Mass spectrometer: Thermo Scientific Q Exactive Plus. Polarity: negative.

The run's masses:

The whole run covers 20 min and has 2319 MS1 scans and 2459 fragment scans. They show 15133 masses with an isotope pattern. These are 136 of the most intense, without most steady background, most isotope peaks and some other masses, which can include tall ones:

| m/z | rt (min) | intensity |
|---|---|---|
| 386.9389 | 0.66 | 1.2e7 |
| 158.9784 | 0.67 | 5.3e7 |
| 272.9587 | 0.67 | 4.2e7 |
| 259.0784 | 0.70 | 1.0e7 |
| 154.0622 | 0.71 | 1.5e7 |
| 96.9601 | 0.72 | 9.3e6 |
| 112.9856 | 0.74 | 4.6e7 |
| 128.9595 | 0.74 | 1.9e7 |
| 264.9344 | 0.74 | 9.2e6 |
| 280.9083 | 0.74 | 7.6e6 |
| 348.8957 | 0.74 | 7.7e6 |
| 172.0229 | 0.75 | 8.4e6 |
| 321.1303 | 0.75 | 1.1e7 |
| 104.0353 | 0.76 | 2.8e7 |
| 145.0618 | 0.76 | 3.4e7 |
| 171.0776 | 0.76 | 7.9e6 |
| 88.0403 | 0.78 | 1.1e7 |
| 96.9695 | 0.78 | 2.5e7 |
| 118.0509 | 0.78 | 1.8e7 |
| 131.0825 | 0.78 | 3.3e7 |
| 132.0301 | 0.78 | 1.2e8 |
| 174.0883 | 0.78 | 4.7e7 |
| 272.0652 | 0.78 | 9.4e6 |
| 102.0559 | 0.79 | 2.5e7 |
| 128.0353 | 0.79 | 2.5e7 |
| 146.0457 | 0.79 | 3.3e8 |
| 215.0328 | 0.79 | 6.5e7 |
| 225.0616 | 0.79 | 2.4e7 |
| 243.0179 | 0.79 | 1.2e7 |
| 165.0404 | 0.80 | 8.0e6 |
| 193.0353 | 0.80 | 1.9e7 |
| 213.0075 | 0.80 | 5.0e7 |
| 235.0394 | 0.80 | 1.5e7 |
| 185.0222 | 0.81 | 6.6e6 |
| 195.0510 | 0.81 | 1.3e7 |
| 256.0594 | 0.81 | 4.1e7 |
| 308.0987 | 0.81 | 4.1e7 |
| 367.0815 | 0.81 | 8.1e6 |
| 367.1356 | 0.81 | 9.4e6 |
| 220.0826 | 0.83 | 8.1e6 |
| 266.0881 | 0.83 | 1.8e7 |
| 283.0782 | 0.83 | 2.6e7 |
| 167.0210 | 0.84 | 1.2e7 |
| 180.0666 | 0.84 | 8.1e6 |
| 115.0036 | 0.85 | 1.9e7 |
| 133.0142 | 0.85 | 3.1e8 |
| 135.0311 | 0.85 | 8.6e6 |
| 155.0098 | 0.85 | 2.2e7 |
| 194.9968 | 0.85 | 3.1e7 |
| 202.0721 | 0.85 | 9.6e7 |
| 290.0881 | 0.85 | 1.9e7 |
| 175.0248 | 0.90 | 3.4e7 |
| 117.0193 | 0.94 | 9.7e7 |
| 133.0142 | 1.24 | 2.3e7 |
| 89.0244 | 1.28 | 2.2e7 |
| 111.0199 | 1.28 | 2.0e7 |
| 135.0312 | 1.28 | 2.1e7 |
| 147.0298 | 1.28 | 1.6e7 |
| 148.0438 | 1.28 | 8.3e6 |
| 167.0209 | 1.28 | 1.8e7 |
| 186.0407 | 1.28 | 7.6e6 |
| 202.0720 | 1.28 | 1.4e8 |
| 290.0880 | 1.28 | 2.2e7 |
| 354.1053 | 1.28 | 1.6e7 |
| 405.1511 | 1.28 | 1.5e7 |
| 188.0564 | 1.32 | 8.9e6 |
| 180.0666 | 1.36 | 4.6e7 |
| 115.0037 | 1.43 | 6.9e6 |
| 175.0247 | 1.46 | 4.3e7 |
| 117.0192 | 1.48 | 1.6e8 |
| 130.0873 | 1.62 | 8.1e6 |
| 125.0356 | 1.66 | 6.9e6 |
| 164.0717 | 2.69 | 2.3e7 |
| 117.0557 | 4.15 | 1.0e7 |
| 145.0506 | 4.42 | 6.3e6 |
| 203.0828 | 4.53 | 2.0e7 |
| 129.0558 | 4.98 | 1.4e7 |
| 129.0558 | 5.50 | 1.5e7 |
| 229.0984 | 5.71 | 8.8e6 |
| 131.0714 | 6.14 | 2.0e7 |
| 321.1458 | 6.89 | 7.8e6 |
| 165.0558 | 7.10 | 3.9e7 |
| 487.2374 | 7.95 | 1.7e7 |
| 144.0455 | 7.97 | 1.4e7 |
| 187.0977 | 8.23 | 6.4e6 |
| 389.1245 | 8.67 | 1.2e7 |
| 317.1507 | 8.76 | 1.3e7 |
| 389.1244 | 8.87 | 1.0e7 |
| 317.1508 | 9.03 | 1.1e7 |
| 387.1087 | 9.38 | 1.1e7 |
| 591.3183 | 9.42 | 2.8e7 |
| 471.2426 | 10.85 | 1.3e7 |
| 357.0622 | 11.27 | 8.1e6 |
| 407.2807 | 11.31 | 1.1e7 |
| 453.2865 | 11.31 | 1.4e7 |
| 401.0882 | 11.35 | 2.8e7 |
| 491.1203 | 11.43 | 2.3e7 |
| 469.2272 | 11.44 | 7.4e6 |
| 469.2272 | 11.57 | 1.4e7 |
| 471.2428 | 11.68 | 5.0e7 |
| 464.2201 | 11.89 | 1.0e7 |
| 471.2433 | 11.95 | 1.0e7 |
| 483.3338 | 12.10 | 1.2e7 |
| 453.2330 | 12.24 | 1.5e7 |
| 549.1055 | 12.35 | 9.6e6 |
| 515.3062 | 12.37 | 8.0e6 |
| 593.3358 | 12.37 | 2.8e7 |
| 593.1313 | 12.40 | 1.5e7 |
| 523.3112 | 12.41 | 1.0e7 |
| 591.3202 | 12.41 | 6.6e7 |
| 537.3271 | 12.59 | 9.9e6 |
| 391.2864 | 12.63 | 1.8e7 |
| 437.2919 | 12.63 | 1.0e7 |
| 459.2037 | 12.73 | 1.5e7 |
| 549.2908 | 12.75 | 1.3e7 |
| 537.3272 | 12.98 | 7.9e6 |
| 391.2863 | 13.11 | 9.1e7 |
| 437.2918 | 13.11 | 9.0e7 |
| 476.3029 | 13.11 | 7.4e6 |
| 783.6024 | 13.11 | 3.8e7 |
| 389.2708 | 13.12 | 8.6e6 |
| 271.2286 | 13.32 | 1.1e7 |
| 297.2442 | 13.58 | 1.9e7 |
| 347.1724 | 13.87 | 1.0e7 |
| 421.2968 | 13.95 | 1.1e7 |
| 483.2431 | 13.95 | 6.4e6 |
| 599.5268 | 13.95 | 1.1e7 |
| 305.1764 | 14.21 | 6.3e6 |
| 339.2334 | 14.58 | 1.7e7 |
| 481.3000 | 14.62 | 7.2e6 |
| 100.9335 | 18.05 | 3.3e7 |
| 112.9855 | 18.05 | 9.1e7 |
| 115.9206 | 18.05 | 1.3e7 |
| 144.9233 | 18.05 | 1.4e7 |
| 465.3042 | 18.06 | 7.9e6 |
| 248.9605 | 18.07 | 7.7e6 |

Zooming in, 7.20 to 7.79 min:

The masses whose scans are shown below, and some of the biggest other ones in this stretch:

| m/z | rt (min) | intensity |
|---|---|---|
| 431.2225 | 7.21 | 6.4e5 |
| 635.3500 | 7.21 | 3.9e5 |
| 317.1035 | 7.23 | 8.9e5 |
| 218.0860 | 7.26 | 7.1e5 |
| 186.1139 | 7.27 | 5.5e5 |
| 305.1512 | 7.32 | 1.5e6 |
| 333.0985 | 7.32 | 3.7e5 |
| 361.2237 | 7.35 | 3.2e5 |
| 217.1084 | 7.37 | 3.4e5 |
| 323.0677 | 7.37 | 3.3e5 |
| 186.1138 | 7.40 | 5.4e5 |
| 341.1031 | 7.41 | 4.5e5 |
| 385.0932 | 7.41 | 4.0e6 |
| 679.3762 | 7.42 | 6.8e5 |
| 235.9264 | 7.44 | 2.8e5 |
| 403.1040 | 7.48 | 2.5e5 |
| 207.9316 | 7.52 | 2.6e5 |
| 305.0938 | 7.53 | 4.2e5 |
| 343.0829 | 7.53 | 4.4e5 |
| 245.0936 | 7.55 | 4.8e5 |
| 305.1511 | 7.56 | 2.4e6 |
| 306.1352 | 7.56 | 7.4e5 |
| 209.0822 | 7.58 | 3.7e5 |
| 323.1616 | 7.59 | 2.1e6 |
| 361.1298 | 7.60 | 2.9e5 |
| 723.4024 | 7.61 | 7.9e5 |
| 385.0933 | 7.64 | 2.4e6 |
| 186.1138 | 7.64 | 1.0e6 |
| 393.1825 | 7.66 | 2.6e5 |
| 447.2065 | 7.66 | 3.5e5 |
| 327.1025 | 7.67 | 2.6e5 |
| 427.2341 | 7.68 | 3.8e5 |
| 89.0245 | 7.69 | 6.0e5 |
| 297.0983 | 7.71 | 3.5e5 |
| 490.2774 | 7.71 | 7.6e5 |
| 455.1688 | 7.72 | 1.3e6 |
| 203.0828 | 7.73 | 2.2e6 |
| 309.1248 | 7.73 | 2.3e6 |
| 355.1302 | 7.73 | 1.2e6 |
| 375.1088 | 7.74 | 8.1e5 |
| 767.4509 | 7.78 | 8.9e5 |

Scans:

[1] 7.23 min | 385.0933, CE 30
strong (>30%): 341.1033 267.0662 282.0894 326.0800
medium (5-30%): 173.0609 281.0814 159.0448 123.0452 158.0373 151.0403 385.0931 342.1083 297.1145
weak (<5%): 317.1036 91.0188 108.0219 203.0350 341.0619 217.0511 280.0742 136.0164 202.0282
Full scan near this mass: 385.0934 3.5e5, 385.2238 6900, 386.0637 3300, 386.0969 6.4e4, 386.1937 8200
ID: Likely formula C20H18O8 ([M-H]-, ion C20H17O8-).
Candidates for C20H18O8 [M-H]-, with the chance of each: COc1cc(C2c3cc(O)c(OC)cc3C=C(C(=O)O)C2C(=O)O)ccc1O, p=0.08; COc1cc(C=C(C(=O)O)c2c(C=CC(=O)O)ccc(OC)c2O)ccc1O, p=0.03; COc1cc(C=C(C(=O)O)C(=Cc2ccc(O)c(OC)c2)C(=O)O)ccc1O, p=0.03; none of these, p=0.86
Peak formulas, by exact mass: 385.0931 = C20H17O8- precursor; 341.1033 = C19H17O6- (loss of CO2); 326.0800 = C18H14O6-•; 282.0894 = C17H14O4-•; 281.0814 = C17H13O4- (loss of C3H4O4); 267.0662 = C16H11O4- (loss of C4H6O4); 203.0350 = C11H7O4- (loss of C9H10O4); 173.0609 = C11H9O2-; 159.0448 = C10H7O2-; 158.0373 = C10H6O2-•; 151.0403 = C8H7O3-; 123.0452 = C7H7O2-

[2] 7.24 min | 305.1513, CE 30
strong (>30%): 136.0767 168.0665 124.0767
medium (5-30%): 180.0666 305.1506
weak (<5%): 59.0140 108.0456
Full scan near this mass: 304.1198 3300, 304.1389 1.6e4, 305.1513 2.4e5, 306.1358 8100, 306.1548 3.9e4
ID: Composition C16H21N2O4-; not identified further.
Peak formulas, by exact mass: 305.1506 = C16H21N2O4- precursor; 180.0666 = C9H10NO3- (loss of C7H11NO); 168.0665 = C8H10NO3- (loss of C8H11NO); 136.0767 = C8H10NO- (loss of C8H11NO3); 124.0767 = C7H10NO- (loss of C9H11NO3); 108.0456 = C6H6NO- (loss of C10H15NO3); 59.0140 = C2H3O2-

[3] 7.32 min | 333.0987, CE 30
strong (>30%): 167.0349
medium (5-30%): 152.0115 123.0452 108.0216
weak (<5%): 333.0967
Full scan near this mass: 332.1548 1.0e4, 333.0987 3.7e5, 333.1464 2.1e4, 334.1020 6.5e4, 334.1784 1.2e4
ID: Likely formula C17H18O7 ([M-H]-, ion C17H17O7-).
Peak formulas, by exact mass: 333.0967 = C17H17O7- precursor; 167.0349 = C8H7O4- (loss of C9H10O3); 152.0115 = C7H4O4-•; 123.0452 = C7H7O2-

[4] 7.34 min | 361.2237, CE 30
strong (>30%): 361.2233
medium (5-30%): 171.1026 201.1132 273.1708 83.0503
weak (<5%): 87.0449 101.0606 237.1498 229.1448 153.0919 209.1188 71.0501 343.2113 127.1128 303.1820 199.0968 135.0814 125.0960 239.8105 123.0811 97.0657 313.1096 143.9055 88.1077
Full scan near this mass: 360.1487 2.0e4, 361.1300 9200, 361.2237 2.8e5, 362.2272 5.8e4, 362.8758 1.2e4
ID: Likely formula C18H34O7 ([M-H]-, ion C18H33O7-).
Peak formulas, by exact mass: 361.2233 = C18H33O7- precursor; 343.2113 = C18H31O6- (loss of H2O); 303.1820 = C15H27O6- (loss of C3H6O); 273.1708 = C14H25O5- (loss of C4H8O2); 229.1448 = C12H21O4- (loss of C6H12O3); 201.1132 = C10H17O4- (loss of C8H16O3); 199.0968 = C10H15O4- (loss of C8H18O3); 171.1026 = C9H15O3- (loss of C9H18O4); 153.0919 = C9H13O2-; 135.0814 = C9H11O-; 127.1128 = C8H15O-; 123.0811 = C8H11O-; 101.0606 = C5H9O2-; 97.0657 = C6H9O-; 87.0449 = C4H7O2-; 83.0503 = C5H7O-; 71.0501 = C4H7O-

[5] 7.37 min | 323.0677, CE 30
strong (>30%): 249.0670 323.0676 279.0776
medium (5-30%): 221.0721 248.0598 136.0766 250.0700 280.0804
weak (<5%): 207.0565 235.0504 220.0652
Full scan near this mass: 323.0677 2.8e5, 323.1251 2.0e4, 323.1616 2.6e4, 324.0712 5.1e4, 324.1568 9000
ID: Likely formula C17H12N2O5 ([M-H]-, ion C17H11N2O5-).
Candidates for C17H12N2O5 [M-H]-, with the chance of each: O=C(O)c1cc2c([nH]c3ccc(O)cc32)c(-c2ccc(CO)o2)n1 (in silico), p=0.11; O=C1Nc2ccc(C(=O)O)cc2C1=Cc1[nH]cc2c1CCOC2=O, p=0.05; none of these, p=0.84
Peak formulas, by exact mass: 323.0676 = C17H11N2O5- precursor; 279.0776 = C16H11N2O3- (loss of CO2); 249.0670 = C15H9N2O2- (loss of C2H2O3); 248.0598 = C15H8N2O2-•; 221.0721 = C14H9N2O- (loss of C3H2O4); 207.0565 = C13H7N2O- (loss of C4H4O4)

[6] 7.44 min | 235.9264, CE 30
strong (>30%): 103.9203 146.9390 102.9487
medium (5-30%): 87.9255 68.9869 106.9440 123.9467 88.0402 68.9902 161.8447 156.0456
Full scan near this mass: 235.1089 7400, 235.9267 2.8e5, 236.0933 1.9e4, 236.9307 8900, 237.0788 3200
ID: Reads as inorganic or metal-containing ion.

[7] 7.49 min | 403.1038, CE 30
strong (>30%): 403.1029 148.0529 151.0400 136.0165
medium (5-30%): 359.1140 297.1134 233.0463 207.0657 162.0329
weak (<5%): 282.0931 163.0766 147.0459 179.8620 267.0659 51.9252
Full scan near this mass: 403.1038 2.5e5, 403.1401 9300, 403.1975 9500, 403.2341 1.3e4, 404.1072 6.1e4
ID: Likely formula C20H20O9 ([M-H]-, ion C20H19O9-).
Candidates for C20H20O9 [M-H]-, with the chance of each: COc1cc(C2OC(c3ccc(O)c(OC)c3)C(C(=O)O)C2C(=O)O)ccc1O, p=0.21; none of these, p=0.79
Peak formulas, by exact mass: 403.1029 = C20H19O9- precursor; 359.1140 = C19H19O7- (loss of CO2); 297.1134 = C18H17O4- (loss of C2H2O5); 233.0463 = C12H9O5- (loss of C8H10O4); 207.0657 = C11H11O4- (loss of C9H8O5); 163.0766 = C10H11O2-; 151.0400 = C8H7O3-; 148.0529 = C9H8O2-•; 136.0165 = C7H4O3-•

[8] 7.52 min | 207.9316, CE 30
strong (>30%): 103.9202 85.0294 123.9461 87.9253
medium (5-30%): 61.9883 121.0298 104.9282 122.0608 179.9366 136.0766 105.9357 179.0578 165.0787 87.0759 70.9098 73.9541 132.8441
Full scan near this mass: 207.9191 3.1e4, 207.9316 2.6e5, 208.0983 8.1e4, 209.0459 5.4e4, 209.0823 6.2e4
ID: Reads as inorganic or metal-containing ion.

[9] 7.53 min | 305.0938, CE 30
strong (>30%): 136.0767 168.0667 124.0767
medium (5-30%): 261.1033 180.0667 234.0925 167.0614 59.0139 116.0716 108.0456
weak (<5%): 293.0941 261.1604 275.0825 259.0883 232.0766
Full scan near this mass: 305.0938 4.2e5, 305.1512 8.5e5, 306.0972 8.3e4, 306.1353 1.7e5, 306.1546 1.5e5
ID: Tentative composition C18H13N2O3-. The spectrum may be mixed.

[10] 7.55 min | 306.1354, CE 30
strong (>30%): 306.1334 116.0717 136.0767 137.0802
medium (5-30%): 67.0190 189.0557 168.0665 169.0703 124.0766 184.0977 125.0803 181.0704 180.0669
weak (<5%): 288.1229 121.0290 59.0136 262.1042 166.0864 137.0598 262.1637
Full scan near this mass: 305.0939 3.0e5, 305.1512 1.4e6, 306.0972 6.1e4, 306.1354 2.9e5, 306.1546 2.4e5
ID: Composition C16H20NO5-; not identified further. Likely class: Carboxylic acids and derivatives.
Peak formulas, by exact mass: 306.1334 = C16H20NO5- precursor; 288.1229 = C16H18NO4- (loss of H2O); 189.0557 = C11H9O3- (loss of C5H11NO2); 184.0977 = C9H14NO3- (loss of C7H6O2); 180.0669 = C9H10NO3- (loss of C7H10O2); 168.0665 = C8H10NO3- (loss of C8H10O2); 166.0864 = C9H12NO2- (loss of C7H8O3); 136.0767 = C8H10NO- (loss of C8H10O4); 124.0766 = C7H10NO- (loss of C9H10O4); 121.0290 = C7H5O2- (loss of C9H15NO3); 116.0717 = C5H10NO2- (loss of C11H10O3); 67.0190 = C4H3O-; 59.0136 = C2H3O2-

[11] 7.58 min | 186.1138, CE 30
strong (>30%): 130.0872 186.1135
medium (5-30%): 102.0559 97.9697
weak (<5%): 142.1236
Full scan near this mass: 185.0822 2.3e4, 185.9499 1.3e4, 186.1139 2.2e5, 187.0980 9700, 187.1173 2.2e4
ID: Likely formula C9H17NO3 ([M-H]-, ion C9H16NO3-). Likely class: Carboxylic acids and derivatives.
Peak formulas, by exact mass: 186.1135 = C9H16NO3- precursor; 142.1236 = C8H16NO- (loss of CO2); 130.0872 = C6H12NO2- (loss of C3H4O); 102.0559 = C4H8NO2- (loss of C5H8O)

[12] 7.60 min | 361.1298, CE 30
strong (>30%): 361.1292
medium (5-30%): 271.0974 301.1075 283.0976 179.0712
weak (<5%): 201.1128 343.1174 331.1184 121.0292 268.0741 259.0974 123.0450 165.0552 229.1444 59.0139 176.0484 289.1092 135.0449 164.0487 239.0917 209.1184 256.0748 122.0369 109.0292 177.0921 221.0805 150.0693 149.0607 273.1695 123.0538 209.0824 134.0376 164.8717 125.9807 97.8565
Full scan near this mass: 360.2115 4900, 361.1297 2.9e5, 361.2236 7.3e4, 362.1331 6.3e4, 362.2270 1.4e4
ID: Composition C19H21O7-; not identified further.
Peak formulas, by exact mass: 361.1292 = C19H21O7- precursor; 343.1174 = C19H19O6- (loss of H2O); 331.1184 = C18H19O6- (loss of CH2O); 301.1075 = C17H17O5- (loss of C2H4O2); 283.0976 = C17H15O4- (loss of C2H6O3); 271.0974 = C16H15O4- (loss of C3H6O3); 268.0741 = C16H12O4-•; 259.0974 = C15H15O4- (loss of C4H6O3); 239.0917 = C12H15O5- (loss of C7H6O2); 209.1184 = C12H17O3- (loss of C7H4O4); 209.0824 = C11H13O4- (loss of C8H8O3); 179.0712 = C10H11O3- (loss of C9H10O4); 177.0921 = C11H13O2- (loss of C8H8O5); 176.0484 = C10H8O3-•; 165.0552 = C9H9O3- (loss of C10H12O4); 149.0607 = C9H9O2-; 135.0449 = C8H7O2-; 123.0450 = C7H7O2-; 121.0292 = C7H5O2-; 109.0292 = C6H5O2-; 59.0139 = C2H3O2-

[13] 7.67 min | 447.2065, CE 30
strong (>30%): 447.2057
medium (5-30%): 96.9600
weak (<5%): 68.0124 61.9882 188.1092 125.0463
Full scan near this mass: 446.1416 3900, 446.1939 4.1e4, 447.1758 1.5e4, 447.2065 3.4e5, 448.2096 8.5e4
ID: Tentative composition C21H35O8S-. A better scan would help confirm this.
Peak formulas, by exact mass: 447.2057 = C21H35O8S- precursor; 96.9600 = HO4S-

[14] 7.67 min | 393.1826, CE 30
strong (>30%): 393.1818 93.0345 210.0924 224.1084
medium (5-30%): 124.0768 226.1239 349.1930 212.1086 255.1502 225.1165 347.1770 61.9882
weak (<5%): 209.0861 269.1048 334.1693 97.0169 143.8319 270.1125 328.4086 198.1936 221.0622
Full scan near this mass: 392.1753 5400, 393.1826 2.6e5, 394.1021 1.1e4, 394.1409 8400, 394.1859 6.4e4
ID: Tentative composition C23H25N2O4-.
Peak formulas, by exact mass: 393.1818 = C23H25N2O4- precursor; 349.1930 = C22H25N2O2- (loss of CO2); 347.1770 = C22H23N2O2- (loss of CH2O2); 255.1502 = C16H19N2O- (loss of C7H6O3); 226.1239 = C15H16NO- (loss of C8H9NO3); 225.1165 = C15H15NO-•; 224.1084 = C15H14NO- (loss of C8H11NO3); 212.1086 = C14H14NO- (loss of C9H11NO3); 210.0924 = C14H12NO- (loss of C9H13NO3); 124.0768 = C7H10NO-; 93.0345 = C6H5O-

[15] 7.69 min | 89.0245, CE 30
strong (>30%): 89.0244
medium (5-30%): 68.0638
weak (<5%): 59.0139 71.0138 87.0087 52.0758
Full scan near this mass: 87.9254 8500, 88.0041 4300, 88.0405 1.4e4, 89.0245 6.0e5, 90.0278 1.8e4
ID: Composition C3H5O3-; not identified further. Possibly formed in the source.

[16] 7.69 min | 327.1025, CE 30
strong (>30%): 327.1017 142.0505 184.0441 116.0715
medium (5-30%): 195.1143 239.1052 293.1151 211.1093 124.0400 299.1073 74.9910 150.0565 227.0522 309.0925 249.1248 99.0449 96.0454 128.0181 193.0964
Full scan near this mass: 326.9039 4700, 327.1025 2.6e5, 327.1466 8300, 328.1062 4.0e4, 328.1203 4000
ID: Likely formula C14H20N2O5S ([M-H]-, ion C14H19N2O5S-). Likely class: Carboxylic acids and derivatives.
Peak formulas, by exact mass: 327.1017 = C14H19N2O5S- precursor; 299.1073 = C13H19N2O4S- (loss of CO); 293.1151 = C14H17N2O5- (loss of H2S); 249.1248 = C13H17N2O3- (loss of CH2O2S); 211.1093 = C10H15N2O3- (loss of C4H4O2S); 195.1143 = C10H15N2O2- (loss of C4H4O3S); 184.0441 = C8H10NO2S- (loss of C6H9NO3); 150.0565 = C8H8NO2- (loss of C6H11NO3S); 142.0505 = C6H8NO3- (loss of C8H11NO2S); 128.0181 = C5H6NOS- (loss of C9H13NO4); 124.0400 = C6H6NO2-; 116.0715 = C5H10NO2-; 99.0449 = C5H7O2-; 96.0454 = C5H6NO-; 74.9910 = C2H3OS-

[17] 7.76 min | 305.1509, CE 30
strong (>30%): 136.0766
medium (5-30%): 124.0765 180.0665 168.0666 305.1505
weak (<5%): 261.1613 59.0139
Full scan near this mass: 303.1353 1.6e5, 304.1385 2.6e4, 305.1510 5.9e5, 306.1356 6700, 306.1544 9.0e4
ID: Composition C16H21N2O4-; not identified further.
Peak formulas, by exact mass: 305.1505 = C16H21N2O4- precursor; 180.0665 = C9H10NO3- (loss of C7H11NO); 168.0666 = C8H10NO3- (loss of C8H11NO); 136.0766 = C8H10NO- (loss of C8H11NO3); 124.0765 = C7H10NO- (loss of C9H11NO3)

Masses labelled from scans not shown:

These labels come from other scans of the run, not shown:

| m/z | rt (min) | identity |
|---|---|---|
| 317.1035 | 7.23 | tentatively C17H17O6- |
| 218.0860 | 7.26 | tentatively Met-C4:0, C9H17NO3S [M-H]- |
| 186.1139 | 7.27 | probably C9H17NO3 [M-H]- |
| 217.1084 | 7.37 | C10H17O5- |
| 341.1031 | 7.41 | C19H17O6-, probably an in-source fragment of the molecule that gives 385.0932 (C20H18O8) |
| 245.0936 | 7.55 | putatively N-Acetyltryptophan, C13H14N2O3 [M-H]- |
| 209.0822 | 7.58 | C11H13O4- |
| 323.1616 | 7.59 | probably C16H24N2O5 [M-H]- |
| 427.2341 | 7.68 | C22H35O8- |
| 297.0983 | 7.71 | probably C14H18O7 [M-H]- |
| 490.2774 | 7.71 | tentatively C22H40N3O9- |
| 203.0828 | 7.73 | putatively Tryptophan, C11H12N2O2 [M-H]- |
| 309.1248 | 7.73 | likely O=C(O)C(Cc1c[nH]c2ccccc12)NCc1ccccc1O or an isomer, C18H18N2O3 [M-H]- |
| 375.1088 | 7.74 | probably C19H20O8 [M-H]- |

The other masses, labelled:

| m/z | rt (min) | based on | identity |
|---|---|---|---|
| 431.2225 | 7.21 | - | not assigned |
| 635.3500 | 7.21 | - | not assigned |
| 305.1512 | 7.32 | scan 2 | C16H21N2O4- |
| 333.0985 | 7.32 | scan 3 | probably C17H18O7 [M-H]- |
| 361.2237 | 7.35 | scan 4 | probably C18H34O7 [M-H]- |
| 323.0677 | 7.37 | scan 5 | probably C17H12N2O5 [M-H]- |
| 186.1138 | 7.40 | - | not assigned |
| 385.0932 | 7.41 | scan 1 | probably C20H18O8 [M-H]- |
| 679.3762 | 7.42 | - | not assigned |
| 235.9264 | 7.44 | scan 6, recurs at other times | probably an inorganic or metal-containing ion (perhaps background, or a peak's tail) |
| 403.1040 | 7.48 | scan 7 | probably C20H20O9 [M-H]- |
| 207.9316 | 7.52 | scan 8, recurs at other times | probably an inorganic or metal-containing ion (perhaps background, or a peak's tail) |
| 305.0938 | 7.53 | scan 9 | tentatively C18H13N2O3- (the spectrum may be mixed) |
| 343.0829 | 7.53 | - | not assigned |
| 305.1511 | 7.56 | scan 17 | C16H21N2O4- |
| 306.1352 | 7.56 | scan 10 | C16H20NO5- |
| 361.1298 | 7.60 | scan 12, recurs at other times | C19H21O7- (perhaps background, or a peak's tail) |
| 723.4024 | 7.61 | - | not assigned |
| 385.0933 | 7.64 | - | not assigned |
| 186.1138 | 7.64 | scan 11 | probably C9H17NO3 [M-H]- |
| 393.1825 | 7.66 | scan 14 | tentatively C23H25N2O4- |
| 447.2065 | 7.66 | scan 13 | tentatively C21H35O8S- |
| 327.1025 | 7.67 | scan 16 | probably C14H20N2O5S [M-H]- |
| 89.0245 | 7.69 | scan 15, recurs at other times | probably C3H5O3- (perhaps background, or a peak's tail) |
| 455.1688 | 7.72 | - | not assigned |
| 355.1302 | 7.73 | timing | probably [M+HCOO]- of the molecule that gives 309.1248 (likely O=C(O)C(Cc1c[nH]c2ccccc12)NCc1ccccc1O or an isomer) |
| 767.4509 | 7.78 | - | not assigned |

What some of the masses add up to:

- At 7.41 min, 2 masses probably come from one molecule, C20H18O8: 385.0932 [M-H]- and 341.1031 fragment.
- At 7.73 min, 2 masses probably come from one molecule, likely O=C(O)C(Cc1c[nH]c2ccccc12)NCc1ccccc1O or an isomer (C18H18N2O3): 309.1248 [M-H]- and 355.1302 [M+HCOO]-.